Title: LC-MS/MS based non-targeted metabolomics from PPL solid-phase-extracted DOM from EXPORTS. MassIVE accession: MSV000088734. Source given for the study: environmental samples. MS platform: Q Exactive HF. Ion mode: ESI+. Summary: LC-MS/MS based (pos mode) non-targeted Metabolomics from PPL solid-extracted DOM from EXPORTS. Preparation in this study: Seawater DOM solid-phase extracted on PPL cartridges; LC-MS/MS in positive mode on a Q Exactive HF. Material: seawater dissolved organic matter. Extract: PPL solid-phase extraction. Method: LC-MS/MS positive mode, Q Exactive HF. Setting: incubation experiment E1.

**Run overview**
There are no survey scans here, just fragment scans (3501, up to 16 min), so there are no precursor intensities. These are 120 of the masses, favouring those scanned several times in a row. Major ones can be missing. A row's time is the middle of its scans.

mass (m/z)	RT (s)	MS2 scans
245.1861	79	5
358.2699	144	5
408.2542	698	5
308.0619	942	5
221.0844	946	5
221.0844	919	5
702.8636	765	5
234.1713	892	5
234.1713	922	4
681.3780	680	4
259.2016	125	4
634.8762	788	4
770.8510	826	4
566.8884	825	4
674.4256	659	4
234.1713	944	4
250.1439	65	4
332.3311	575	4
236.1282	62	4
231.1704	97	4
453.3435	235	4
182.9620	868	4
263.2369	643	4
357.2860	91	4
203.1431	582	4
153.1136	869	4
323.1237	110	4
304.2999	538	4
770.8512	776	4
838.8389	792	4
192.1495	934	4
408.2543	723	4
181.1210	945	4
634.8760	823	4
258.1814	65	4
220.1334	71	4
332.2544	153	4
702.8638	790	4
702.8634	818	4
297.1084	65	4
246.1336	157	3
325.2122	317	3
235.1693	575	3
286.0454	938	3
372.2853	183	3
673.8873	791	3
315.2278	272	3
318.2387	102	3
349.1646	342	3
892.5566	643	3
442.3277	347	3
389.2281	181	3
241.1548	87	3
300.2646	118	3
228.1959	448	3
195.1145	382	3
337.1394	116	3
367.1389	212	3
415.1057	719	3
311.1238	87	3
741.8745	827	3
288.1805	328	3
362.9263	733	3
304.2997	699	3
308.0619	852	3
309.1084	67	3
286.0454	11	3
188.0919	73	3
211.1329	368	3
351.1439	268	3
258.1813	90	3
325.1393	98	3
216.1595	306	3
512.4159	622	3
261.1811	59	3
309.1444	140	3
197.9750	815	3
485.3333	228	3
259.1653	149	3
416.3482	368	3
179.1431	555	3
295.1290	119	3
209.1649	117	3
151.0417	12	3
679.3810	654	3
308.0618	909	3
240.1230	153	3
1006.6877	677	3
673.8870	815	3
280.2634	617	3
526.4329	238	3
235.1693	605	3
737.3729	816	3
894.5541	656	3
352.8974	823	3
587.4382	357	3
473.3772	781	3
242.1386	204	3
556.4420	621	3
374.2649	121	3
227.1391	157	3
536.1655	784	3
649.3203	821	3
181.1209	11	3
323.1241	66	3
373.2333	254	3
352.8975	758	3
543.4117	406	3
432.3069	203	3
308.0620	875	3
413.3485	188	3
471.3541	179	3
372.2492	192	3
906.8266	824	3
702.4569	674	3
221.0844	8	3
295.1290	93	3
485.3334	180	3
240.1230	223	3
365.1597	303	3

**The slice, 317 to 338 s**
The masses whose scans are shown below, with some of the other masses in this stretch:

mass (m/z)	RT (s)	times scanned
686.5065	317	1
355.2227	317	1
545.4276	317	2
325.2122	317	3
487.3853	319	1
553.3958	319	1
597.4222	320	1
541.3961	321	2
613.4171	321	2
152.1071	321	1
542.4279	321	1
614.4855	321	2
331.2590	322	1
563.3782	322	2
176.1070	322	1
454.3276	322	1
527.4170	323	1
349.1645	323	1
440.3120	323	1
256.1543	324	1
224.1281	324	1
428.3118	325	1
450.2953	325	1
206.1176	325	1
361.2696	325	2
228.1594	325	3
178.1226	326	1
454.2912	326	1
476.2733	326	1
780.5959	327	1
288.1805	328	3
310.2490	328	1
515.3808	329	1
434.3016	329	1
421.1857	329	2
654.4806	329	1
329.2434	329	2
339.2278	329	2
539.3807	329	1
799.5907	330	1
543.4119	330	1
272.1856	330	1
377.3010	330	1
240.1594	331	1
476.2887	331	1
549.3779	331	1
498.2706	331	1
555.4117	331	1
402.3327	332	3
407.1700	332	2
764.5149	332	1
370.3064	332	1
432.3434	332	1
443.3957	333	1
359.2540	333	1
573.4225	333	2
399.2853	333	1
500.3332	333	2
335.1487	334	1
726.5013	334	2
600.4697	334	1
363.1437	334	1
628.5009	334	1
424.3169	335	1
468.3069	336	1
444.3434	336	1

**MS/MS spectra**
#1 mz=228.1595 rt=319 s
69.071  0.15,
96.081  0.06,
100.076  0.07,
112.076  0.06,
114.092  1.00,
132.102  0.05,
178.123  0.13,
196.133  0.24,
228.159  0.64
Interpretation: The ion is C12H22NO3+. Possibly formed in the source. Estimated probability 1.00.
Peak assignments:
  69.071 C5H9+
  96.081 C6H10N+
  100.076 C5H10NO+
  112.076 C6H10NO+
  114.092 C6H12NO+
  132.102 C6H14NO2+ (C6H8O lost)
  178.123 C11H16NO+
  196.133 C11H18NO2+ (CH4O lost)
  228.159 C12H22NO3+ (precursor)

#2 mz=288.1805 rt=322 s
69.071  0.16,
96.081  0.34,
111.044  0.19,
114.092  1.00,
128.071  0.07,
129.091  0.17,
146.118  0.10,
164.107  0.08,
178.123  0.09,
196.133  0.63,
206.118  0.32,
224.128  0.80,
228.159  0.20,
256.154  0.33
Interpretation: C14H26NO5+; most likely C14H25NO5 as [M+H]+. No structure assigned. Estimated probability 0.97.
Candidates for C14H25NO5 [M+H]+, with the chance of each:
  COC(=O)CCCCCNC(=O)CCCCCC(=O)O (in silico), p=10%
  COC(=O)CCCCCNC(=O)CCCCC(=O)OC (in silico), p=5%
  other, p=85%
Peak assignments:
  69.071 C5H9+
  96.081 C6H10N+
  111.044 C6H7O2+
  114.092 C6H12NO+
  128.071 C6H10NO2+
  129.091 C7H13O2+
  146.118 C7H16NO2+
  178.123 C11H16NO+
  196.133 C11H18NO2+ (C3H8O3 lost)
  206.118 C12H16NO2+
  224.128 C12H18NO3+
  228.159 C12H22NO3+ (C2H4O2 lost)
  256.154 C13H22NO4+ (CH4O lost)

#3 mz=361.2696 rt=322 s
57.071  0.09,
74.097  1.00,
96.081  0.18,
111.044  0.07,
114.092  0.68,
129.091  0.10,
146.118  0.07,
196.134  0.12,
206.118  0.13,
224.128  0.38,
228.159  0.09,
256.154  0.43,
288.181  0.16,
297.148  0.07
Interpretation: Tentative formulas, best first: C18H37N2O5+ 0.47. Small ions: 146.118 C7H16NO2+, 129.091 C7H13O2+, 114.092 C6H12NO+, 111.044 C6H7O2+, 96.081 C6H10N+, 74.097 C4H12N+.

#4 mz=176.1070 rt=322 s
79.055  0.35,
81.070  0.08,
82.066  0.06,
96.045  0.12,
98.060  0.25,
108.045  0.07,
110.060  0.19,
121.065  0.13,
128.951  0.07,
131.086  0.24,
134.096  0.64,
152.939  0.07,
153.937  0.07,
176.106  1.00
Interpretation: The ion is C11H14NO+. Estimated probability 1.00.
Peak assignments:
  79.055 C6H7+ (C5H7NO lost)
  81.070 C6H9+ (C5H5NO lost)
  82.066 C5H8N+ (C6H6O lost)
  96.045 C5H6NO+ (C6H8 lost)
  98.060 C5H8NO+ (C6H6 lost)
  108.045 C6H6NO+ (C5H8 lost)
  110.060 C6H8NO+ (C5H6 lost)
  121.065 C8H9O+ (C3H5N lost)
  131.086 C10H11+ (CH3NO lost)
  134.096 C9H12N+ (C2H2O lost)
  176.106 C11H14NO+ (precursor)

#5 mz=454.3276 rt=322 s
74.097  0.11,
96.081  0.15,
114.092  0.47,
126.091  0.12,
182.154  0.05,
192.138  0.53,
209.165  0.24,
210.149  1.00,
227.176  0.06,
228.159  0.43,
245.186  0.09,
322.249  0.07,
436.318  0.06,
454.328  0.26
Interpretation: The ion is C24H44N3O5+. Estimated probability 0.97.
Peak assignments:
  74.097 C4H12N+
  96.081 C6H10N+
  114.092 C6H12NO+
  126.091 C7H12NO+
  182.154 C11H20NO+
  192.138 C12H18NO+
  209.165 C12H21N2O+
  210.149 C12H20NO2+
  227.176 C12H23N2O2+
  228.159 C12H22NO3+
  245.186 C12H25N2O3+
  322.249 C18H32N3O2+
  436.318 C24H42N3O4+ (H2O lost)
  454.328 C24H44N3O5+ (precursor)

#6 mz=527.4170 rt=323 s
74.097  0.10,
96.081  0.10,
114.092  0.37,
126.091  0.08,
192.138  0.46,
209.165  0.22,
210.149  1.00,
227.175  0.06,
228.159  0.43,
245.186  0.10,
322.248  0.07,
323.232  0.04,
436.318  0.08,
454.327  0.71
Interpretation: Small ions: 114.092 C6H12NO+, 96.081 C6H10N+, 74.097 C4H12N+.

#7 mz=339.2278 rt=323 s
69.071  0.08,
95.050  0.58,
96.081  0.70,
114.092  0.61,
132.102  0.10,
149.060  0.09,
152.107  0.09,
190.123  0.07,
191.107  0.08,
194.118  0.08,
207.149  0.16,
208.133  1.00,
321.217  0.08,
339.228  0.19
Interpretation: The ion is C18H31N2O4+. Estimated probability 1.00.
Peak assignments:
  69.071 C5H9+
  95.050 C6H7O+
  96.081 C6H10N+
  114.092 C6H12NO+
  132.102 C6H14NO2+
  149.060 C9H9O2+
  152.107 C9H14NO+
  190.123 C12H16NO+
  191.107 C12H15O2+
  194.118 C11H16NO2+
  207.149 C12H19N2O+
  208.133 C12H18NO2+
  321.217 C18H29N2O3+ (H2O lost)
  339.228 C18H31N2O4+ (precursor)

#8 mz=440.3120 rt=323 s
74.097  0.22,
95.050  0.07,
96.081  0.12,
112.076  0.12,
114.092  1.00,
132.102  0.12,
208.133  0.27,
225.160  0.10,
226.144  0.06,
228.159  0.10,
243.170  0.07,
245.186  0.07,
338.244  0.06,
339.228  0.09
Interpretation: Tentative composition C23H42N3O5+. Estimated probability 0.75.
Peak assignments:
  74.097 C4H12N+
  95.050 C6H7O+
  96.081 C6H10N+
  112.076 C6H10NO+
  114.092 C6H12NO+
  132.102 C6H14NO2+
  208.133 C12H18NO2+
  225.160 C12H21N2O2+
  226.144 C12H20NO3+
  228.159 C12H22NO3+
  243.170 C12H23N2O3+
  245.186 C12H25N2O3+
  338.244 C18H32N3O3+
  339.228 C18H31N2O4+

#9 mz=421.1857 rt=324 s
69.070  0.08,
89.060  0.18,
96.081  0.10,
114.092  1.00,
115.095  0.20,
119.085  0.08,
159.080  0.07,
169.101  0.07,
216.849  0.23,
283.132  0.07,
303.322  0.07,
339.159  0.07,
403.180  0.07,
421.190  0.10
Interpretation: The ion is C22H29O8+. This ion alone may not settle the call. Much of the strong signal is not assigned to this ion.

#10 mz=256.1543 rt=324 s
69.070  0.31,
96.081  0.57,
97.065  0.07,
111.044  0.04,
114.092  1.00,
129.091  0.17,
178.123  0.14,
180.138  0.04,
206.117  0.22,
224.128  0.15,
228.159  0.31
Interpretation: The ion is C13H22NO4+. Estimated probability 1.00. Likely class: Fatty Acyls.
Peak assignments:
  69.070 C5H9+
  96.081 C6H10N+
  97.065 C6H9O+
  111.044 C6H7O2+
  114.092 C6H12NO+
  129.091 C7H13O2+
  178.123 C11H16NO+ (C2H6O3 lost)
  180.138 C11H18NO+ (C2H4O3 lost)
  206.117 C12H16NO2+
  224.128 C12H18NO3+ (CH4O lost)
  228.159 C12H22NO3+ (CO lost)

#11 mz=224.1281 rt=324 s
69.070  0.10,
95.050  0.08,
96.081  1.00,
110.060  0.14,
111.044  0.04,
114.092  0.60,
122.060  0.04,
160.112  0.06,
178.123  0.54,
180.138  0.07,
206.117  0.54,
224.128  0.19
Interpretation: The ion is C12H18NO3+. Estimated probability 1.00.
Peak assignments:
  69.070 C5H9+
  95.050 C6H7O+
  96.081 C6H10N+
  110.060 C6H8NO+
  111.044 C6H7O2+
  114.092 C6H12NO+
  122.060 C7H8NO+
  160.112 C11H14N+ (CH2O2 + H2O lost)
  178.123 C11H16NO+ (CH2O2 lost)
  180.138 C11H18NO+ (CO2 lost)
  206.117 C12H16NO2+ (H2O lost)
  224.128 C12H18NO3+ (precursor)

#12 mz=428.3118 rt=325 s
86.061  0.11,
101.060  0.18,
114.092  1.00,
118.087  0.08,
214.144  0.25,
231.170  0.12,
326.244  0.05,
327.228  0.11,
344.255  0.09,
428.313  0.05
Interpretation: C22H42N3O5+; most likely C22H41N3O5 as [M+H]+. No structure assigned. Estimated probability 0.92. Likely class: Fatty Acyls.
Peak assignments:
  86.061 C4H8NO+
  101.060 C5H9O2+
  114.092 C6H12NO+
  118.087 C5H12NO2+
  214.144 C11H20NO3+
  231.170 C11H23N2O3+
  327.228 C17H31N2O4+
  344.255 C17H34N3O4+ (C5H8O lost)
  428.313 C22H42N3O5+ (precursor)

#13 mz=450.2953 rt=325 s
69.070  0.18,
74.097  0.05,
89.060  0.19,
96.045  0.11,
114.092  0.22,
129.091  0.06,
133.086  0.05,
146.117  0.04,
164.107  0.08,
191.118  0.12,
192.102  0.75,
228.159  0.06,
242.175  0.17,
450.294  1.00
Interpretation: Elutes with scan 12, and the two masses fit one molecule, C22H41N3O5, as [M+H]+ there and [M+Na]+ here. So this ion is probably C22H41N3NaO5+.
Peak assignments:
  69.070 C5H9+
  74.097 C4H12N+
  96.045 C5H6NO+
  114.092 C6H12NO+
  129.091 C7H13O2+
  146.117 C7H16NO2+
  164.107 C10H14NO+
  191.118 C11H15N2O+
  192.102 C11H14NO2+
  242.175 C13H24NO3+
  450.294 C22H41N3NaO5+ (precursor)

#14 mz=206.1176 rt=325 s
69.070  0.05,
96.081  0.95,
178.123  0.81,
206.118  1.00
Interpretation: The ion is C12H16NO2+. Estimated probability 0.99.
Peak assignments:
  69.070 C5H9+
  96.081 C6H10N+
  178.123 C11H16NO+ (CO lost)
  206.118 C12H16NO2+ (precursor)

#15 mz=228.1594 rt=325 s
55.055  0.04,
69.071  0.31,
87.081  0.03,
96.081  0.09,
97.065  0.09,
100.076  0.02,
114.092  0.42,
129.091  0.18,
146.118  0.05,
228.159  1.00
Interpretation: The ion is C12H22NO3+. Estimated probability 1.00.
Peak assignments:
  55.055 C4H7+
  69.071 C5H9+
  87.081 C5H11O+
  96.081 C6H10N+
  97.065 C6H9O+
  100.076 C5H10NO+
  114.092 C6H12NO+
  129.091 C7H13O2+ (C5H9NO lost)
  146.118 C7H16NO2+ (C5H6O lost)
  228.159 C12H22NO3+ (precursor)

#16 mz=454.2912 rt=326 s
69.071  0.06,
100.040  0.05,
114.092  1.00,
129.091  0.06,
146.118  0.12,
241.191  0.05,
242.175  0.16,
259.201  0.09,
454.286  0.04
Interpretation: C23H40N3O6+; most likely C23H39N3O6 as [M+H]+. No structure assigned. Estimated probability 0.73.
Candidates for C23H39N3O6 [M+H]+, with the chance of each:
  COC(=O)CCCCCNC(=O)CCCCCNC(=O)CCCCCN1C(=O)CCC1=O (in silico), p=11%
  other, p=89%
Peak assignments:
  69.071 C5H9+
  100.040 C4H6NO2+
  114.092 C6H12NO+
  129.091 C7H13O2+
  146.118 C7H16NO2+
  241.191 C13H25N2O2+
  242.175 C13H24NO3+
  259.201 C13H27N2O3+

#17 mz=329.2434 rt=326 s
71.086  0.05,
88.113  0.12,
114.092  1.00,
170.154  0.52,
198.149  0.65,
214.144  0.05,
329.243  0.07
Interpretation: C17H33N2O4+; most likely C17H32N2O4 as [M+H]+. No structure assigned. Estimated probability 1.00. Likely class: Fatty Acyls.
Candidates for C17H32N2O4 [M+H]+, with the chance of each:
  CCCCCNC(=O)CCCCC(=O)NCCCCCC(=O)O (in silico), p=21%
  other, p=79%
Peak assignments:
  71.086 C5H11+
  88.113 C5H14N+
  114.092 C6H12NO+
  170.154 C10H20NO+
  198.149 C11H20NO2+
  214.144 C11H20NO3+
  329.243 C17H33N2O4+ (precursor)

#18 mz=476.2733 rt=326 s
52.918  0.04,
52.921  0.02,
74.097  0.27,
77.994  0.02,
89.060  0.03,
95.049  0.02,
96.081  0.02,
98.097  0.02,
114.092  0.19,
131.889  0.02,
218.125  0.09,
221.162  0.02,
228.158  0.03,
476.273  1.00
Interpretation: Appears at about the same time as scan 16, and the two masses fit one molecule, C23H39N3O6, as [M+H]+ there and [M+Na]+ here. The ion is then C23H39N3NaO6+.
Peak assignments:
  74.097 C4H12N+
  95.049 C6H7O+
  96.081 C6H10N+
  98.097 C6H12N+
  114.092 C6H12NO+
  228.158 C10H23NNaO3+
  476.273 C23H39N3NaO6+ (precursor)

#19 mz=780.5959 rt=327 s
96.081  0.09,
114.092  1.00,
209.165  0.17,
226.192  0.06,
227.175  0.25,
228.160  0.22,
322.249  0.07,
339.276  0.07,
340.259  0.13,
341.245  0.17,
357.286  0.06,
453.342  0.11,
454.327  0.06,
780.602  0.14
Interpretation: Small ions: 114.092 C6H12NO+, 96.081 C6H10N+.

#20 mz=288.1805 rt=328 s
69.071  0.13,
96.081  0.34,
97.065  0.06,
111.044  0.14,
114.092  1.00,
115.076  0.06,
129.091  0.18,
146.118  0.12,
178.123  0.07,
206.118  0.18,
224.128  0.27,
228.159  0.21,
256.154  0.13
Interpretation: C14H26NO5+; most likely C14H25NO5 as [M+H]+. No structure assigned. Estimated probability 1.00. Likely class: Fatty Acyls.
Candidates for C14H25NO5 [M+H]+, with the chance of each:
  COC(=O)CCCCCNC(=O)CCCCCC(=O)O (in silico), p=10%
  COC(=O)CCCCCNC(=O)CCCCC(=O)OC (in silico), p=5%
  other, p=85%
Peak assignments:
  69.071 C5H9+
  96.081 C6H10N+
  97.065 C6H9O+
  111.044 C6H7O2+
  114.092 C6H12NO+
  115.076 C6H11O2+
  129.091 C7H13O2+
  146.118 C7H16NO2+
  178.123 C11H16NO+
  206.118 C12H16NO2+
  224.128 C12H18NO3+
  228.159 C12H22NO3+ (C2H4O2 lost)
  256.154 C13H22NO4+ (CH4O lost)

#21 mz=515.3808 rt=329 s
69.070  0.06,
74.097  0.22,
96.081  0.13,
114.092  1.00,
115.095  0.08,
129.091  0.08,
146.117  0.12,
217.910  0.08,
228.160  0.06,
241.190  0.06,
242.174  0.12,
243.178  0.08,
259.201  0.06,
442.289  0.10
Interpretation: Small ions: 129.091 C7H13O2+, 114.092 C6H12NO+, 96.081 C6H10N+, 69.070 C5H9+.

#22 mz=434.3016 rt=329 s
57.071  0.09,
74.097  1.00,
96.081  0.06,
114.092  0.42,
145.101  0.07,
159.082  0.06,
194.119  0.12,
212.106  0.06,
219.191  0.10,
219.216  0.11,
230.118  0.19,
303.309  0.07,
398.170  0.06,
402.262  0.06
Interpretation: Tentative composition C24H40N3O4+. This ion alone may not settle the call. Estimated probability 0.64.
Peak assignments:
  57.071 C4H9+
  74.097 C4H12N+
  96.081 C6H10N+
  114.092 C6H12NO+
  145.101 C11H13+
  159.082 C11H11O+
  194.119 C11H16NO2+
  230.118 C14H16NO2+

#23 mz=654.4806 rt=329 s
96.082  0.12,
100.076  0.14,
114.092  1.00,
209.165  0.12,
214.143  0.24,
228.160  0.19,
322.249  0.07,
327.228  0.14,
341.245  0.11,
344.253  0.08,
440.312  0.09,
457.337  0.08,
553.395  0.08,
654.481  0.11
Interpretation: Tentative composition C34H64N5O7+. Estimated probability 0.53.
Peak assignments:
  96.082 C6H10N+
  100.076 C5H10NO+
  114.092 C6H12NO+
  209.165 C12H21N2O+
  228.160 C12H22NO3+
  322.249 C18H32N3O2+
  327.228 C17H31N2O4+
  341.245 C18H33N2O4+
  440.312 C23H42N3O5+
  654.481 C34H64N5O7+ (precursor)

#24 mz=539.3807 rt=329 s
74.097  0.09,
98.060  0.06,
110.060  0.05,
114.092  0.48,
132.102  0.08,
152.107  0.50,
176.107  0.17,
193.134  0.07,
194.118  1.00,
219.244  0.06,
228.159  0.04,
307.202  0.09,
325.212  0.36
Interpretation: Tentative formulas, best first: C28H51N4O6+ 0.20. Small ions: 152.107 C9H14NO+, 132.102 C6H14NO2+, 114.092 C6H12NO+, 110.060 C6H8NO+, 98.060 C5H8NO+, 74.097 C4H12N+.

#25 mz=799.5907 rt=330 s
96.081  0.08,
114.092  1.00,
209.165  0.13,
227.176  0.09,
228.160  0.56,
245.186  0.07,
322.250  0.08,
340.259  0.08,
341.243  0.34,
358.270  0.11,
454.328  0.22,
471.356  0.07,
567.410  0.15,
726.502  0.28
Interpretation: Small ions: 114.092 C6H12NO+, 96.081 C6H10N+.

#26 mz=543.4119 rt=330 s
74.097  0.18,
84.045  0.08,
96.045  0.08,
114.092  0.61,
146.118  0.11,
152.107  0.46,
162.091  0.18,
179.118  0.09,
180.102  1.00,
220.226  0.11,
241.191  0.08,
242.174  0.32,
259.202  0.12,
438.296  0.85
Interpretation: Tentative formulas, best first: C28H55N4O6+ 0.09. Small ions: 152.107 C9H14NO+, 146.118 C7H16NO2+, 114.092 C6H12NO+, 96.045 C5H6NO+, 84.045 C4H6NO+, 74.097 C4H12N+.

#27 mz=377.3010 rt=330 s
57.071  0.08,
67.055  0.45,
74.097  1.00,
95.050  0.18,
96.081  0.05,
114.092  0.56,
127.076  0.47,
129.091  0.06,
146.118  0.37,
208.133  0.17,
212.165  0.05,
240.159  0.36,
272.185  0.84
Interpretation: Small ions: 146.118 C7H16NO2+, 129.091 C7H13O2+, 127.076 C7H11O2+, 114.092 C6H12NO+, 96.081 C6H10N+, 95.050 C6H7O+, 74.097 C4H12N+, 67.055 C5H7+.

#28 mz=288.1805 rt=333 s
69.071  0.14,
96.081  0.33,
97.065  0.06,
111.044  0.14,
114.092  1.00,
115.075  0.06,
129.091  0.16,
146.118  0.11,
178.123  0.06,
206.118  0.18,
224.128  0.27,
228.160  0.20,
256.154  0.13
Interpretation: C14H26NO5+; most likely C14H25NO5 as [M+H]+. No structure assigned. Estimated probability 1.00.
Candidates for C14H25NO5 [M+H]+, with the chance of each:
  COC(=O)CCCCCNC(=O)CCCCCC(=O)O (in silico), p=10%
  COC(=O)CCCCCNC(=O)CCCCC(=O)OC (in silico), p=5%
  other, p=85%
Peak assignments:
  69.071 C5H9+
  96.081 C6H10N+
  97.065 C6H9O+
  111.044 C6H7O2+
  114.092 C6H12NO+
  115.075 C6H11O2+
  129.091 C7H13O2+
  146.118 C7H16NO2+
  178.123 C11H16NO+
  206.118 C12H16NO2+
  224.128 C12H18NO3+
  228.160 C12H22NO3+ (C2H4O2 lost)

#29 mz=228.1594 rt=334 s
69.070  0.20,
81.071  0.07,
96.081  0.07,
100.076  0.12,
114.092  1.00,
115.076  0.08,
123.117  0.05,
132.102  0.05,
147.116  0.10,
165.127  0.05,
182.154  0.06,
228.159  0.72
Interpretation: The ion is C12H22NO3+. Estimated probability 1.00.
Peak assignments:
  69.070 C5H9+
  81.071 C6H9+
  96.081 C6H10N+
  100.076 C5H10NO+
  114.092 C6H12NO+
  115.076 C6H11O2+
  123.117 C9H15+
  132.102 C6H14NO2+ (C6H8O lost)
  147.116 C11H15+
  165.127 C11H17O+ (CH5NO2 lost)
  182.154 C11H20NO+ (CH2O2 lost)
  228.159 C12H22NO3+ (precursor)

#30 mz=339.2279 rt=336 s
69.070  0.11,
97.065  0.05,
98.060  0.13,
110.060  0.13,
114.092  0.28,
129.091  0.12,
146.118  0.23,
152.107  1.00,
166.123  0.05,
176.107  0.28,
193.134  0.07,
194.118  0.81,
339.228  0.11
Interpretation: The ion is C18H31N2O4+. Estimated probability 0.99. Likely class: Fatty Acyls.
Peak assignments:
  69.070 C5H9+
  97.065 C6H9O+
  98.060 C5H8NO+
  110.060 C6H8NO+
  114.092 C6H12NO+
  129.091 C7H13O2+
  146.118 C7H16NO2+
  152.107 C9H14NO+
  166.123 C10H16NO+
  176.107 C11H14NO+
  193.134 C11H17N2O+
  194.118 C11H16NO2+
  339.228 C18H31N2O4+ (precursor)

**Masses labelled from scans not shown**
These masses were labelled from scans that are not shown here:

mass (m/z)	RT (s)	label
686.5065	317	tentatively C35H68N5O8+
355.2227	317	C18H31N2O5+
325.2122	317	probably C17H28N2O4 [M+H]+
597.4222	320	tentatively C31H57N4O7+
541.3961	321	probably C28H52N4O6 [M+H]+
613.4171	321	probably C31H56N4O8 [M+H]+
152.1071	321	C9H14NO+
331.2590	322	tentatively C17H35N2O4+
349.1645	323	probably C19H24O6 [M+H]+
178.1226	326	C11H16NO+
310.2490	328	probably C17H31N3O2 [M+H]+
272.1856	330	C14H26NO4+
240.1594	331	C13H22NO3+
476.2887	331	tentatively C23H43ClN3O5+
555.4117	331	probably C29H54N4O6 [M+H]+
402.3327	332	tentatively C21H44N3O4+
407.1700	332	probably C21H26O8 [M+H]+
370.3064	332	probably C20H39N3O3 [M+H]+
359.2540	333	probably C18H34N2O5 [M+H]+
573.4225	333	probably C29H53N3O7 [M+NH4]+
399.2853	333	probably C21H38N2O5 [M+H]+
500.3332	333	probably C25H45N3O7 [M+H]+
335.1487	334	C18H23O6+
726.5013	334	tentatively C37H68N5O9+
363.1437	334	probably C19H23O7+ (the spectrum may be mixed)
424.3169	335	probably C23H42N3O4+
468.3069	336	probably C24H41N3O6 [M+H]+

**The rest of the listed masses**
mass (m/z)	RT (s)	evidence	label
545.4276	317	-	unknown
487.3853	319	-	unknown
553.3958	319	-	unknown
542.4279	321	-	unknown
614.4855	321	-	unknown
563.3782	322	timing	probably [M+Na]+ of the molecule that gives 541.3961 (C28H52N4O6)
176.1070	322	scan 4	C11H14NO+
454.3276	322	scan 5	C24H44N3O5+
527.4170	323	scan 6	unknown
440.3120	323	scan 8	tentatively C23H42N3O5+
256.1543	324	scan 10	C13H22NO4+
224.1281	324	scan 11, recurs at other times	C12H18NO3+ (perhaps background, or a peak's tail)
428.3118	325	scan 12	probably C22H41N3O5 [M+H]+
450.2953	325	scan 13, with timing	probably [M+Na]+ of the molecule that gives 428.3118 (C22H41N3O5)
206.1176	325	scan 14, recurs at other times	C12H16NO2+ (perhaps background, or a peak's tail)
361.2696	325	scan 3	unknown
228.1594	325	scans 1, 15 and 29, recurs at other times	C12H22NO3+ (perhaps background, or a peak's tail)
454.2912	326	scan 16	probably C23H39N3O6 [M+H]+
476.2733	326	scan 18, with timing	probably [M+Na]+ of the molecule that gives 454.2912 (C23H39N3O6)
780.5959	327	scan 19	unknown
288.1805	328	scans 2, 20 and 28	probably C14H25NO5 [M+H]+
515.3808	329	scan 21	unknown
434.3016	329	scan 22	tentatively C24H40N3O4+
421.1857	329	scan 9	probably C22H29O8+ (the spectrum may be mixed)
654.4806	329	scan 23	tentatively C34H64N5O7+
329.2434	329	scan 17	probably C17H32N2O4 [M+H]+
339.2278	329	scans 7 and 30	C18H31N2O4+
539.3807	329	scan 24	unknown
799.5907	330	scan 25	unknown
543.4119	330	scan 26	unknown
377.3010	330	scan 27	unknown
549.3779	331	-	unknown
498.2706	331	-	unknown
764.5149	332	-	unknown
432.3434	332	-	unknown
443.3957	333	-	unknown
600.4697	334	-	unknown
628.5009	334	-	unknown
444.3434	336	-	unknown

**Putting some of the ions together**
- At 321 s, 2 masses probably come from one molecule, C28H52N4O6: 541.3961 [M+H]+ and 563.3782 [M+Na]+.
- At 325 s, 2 masses probably come from one molecule, C22H41N3O5: 428.3118 [M+H]+ and 450.2953 [M+Na]+.
- At 326 s, 2 masses probably come from one molecule, C23H39N3O6: 454.2912 [M+H]+ and 476.2733 [M+Na]+.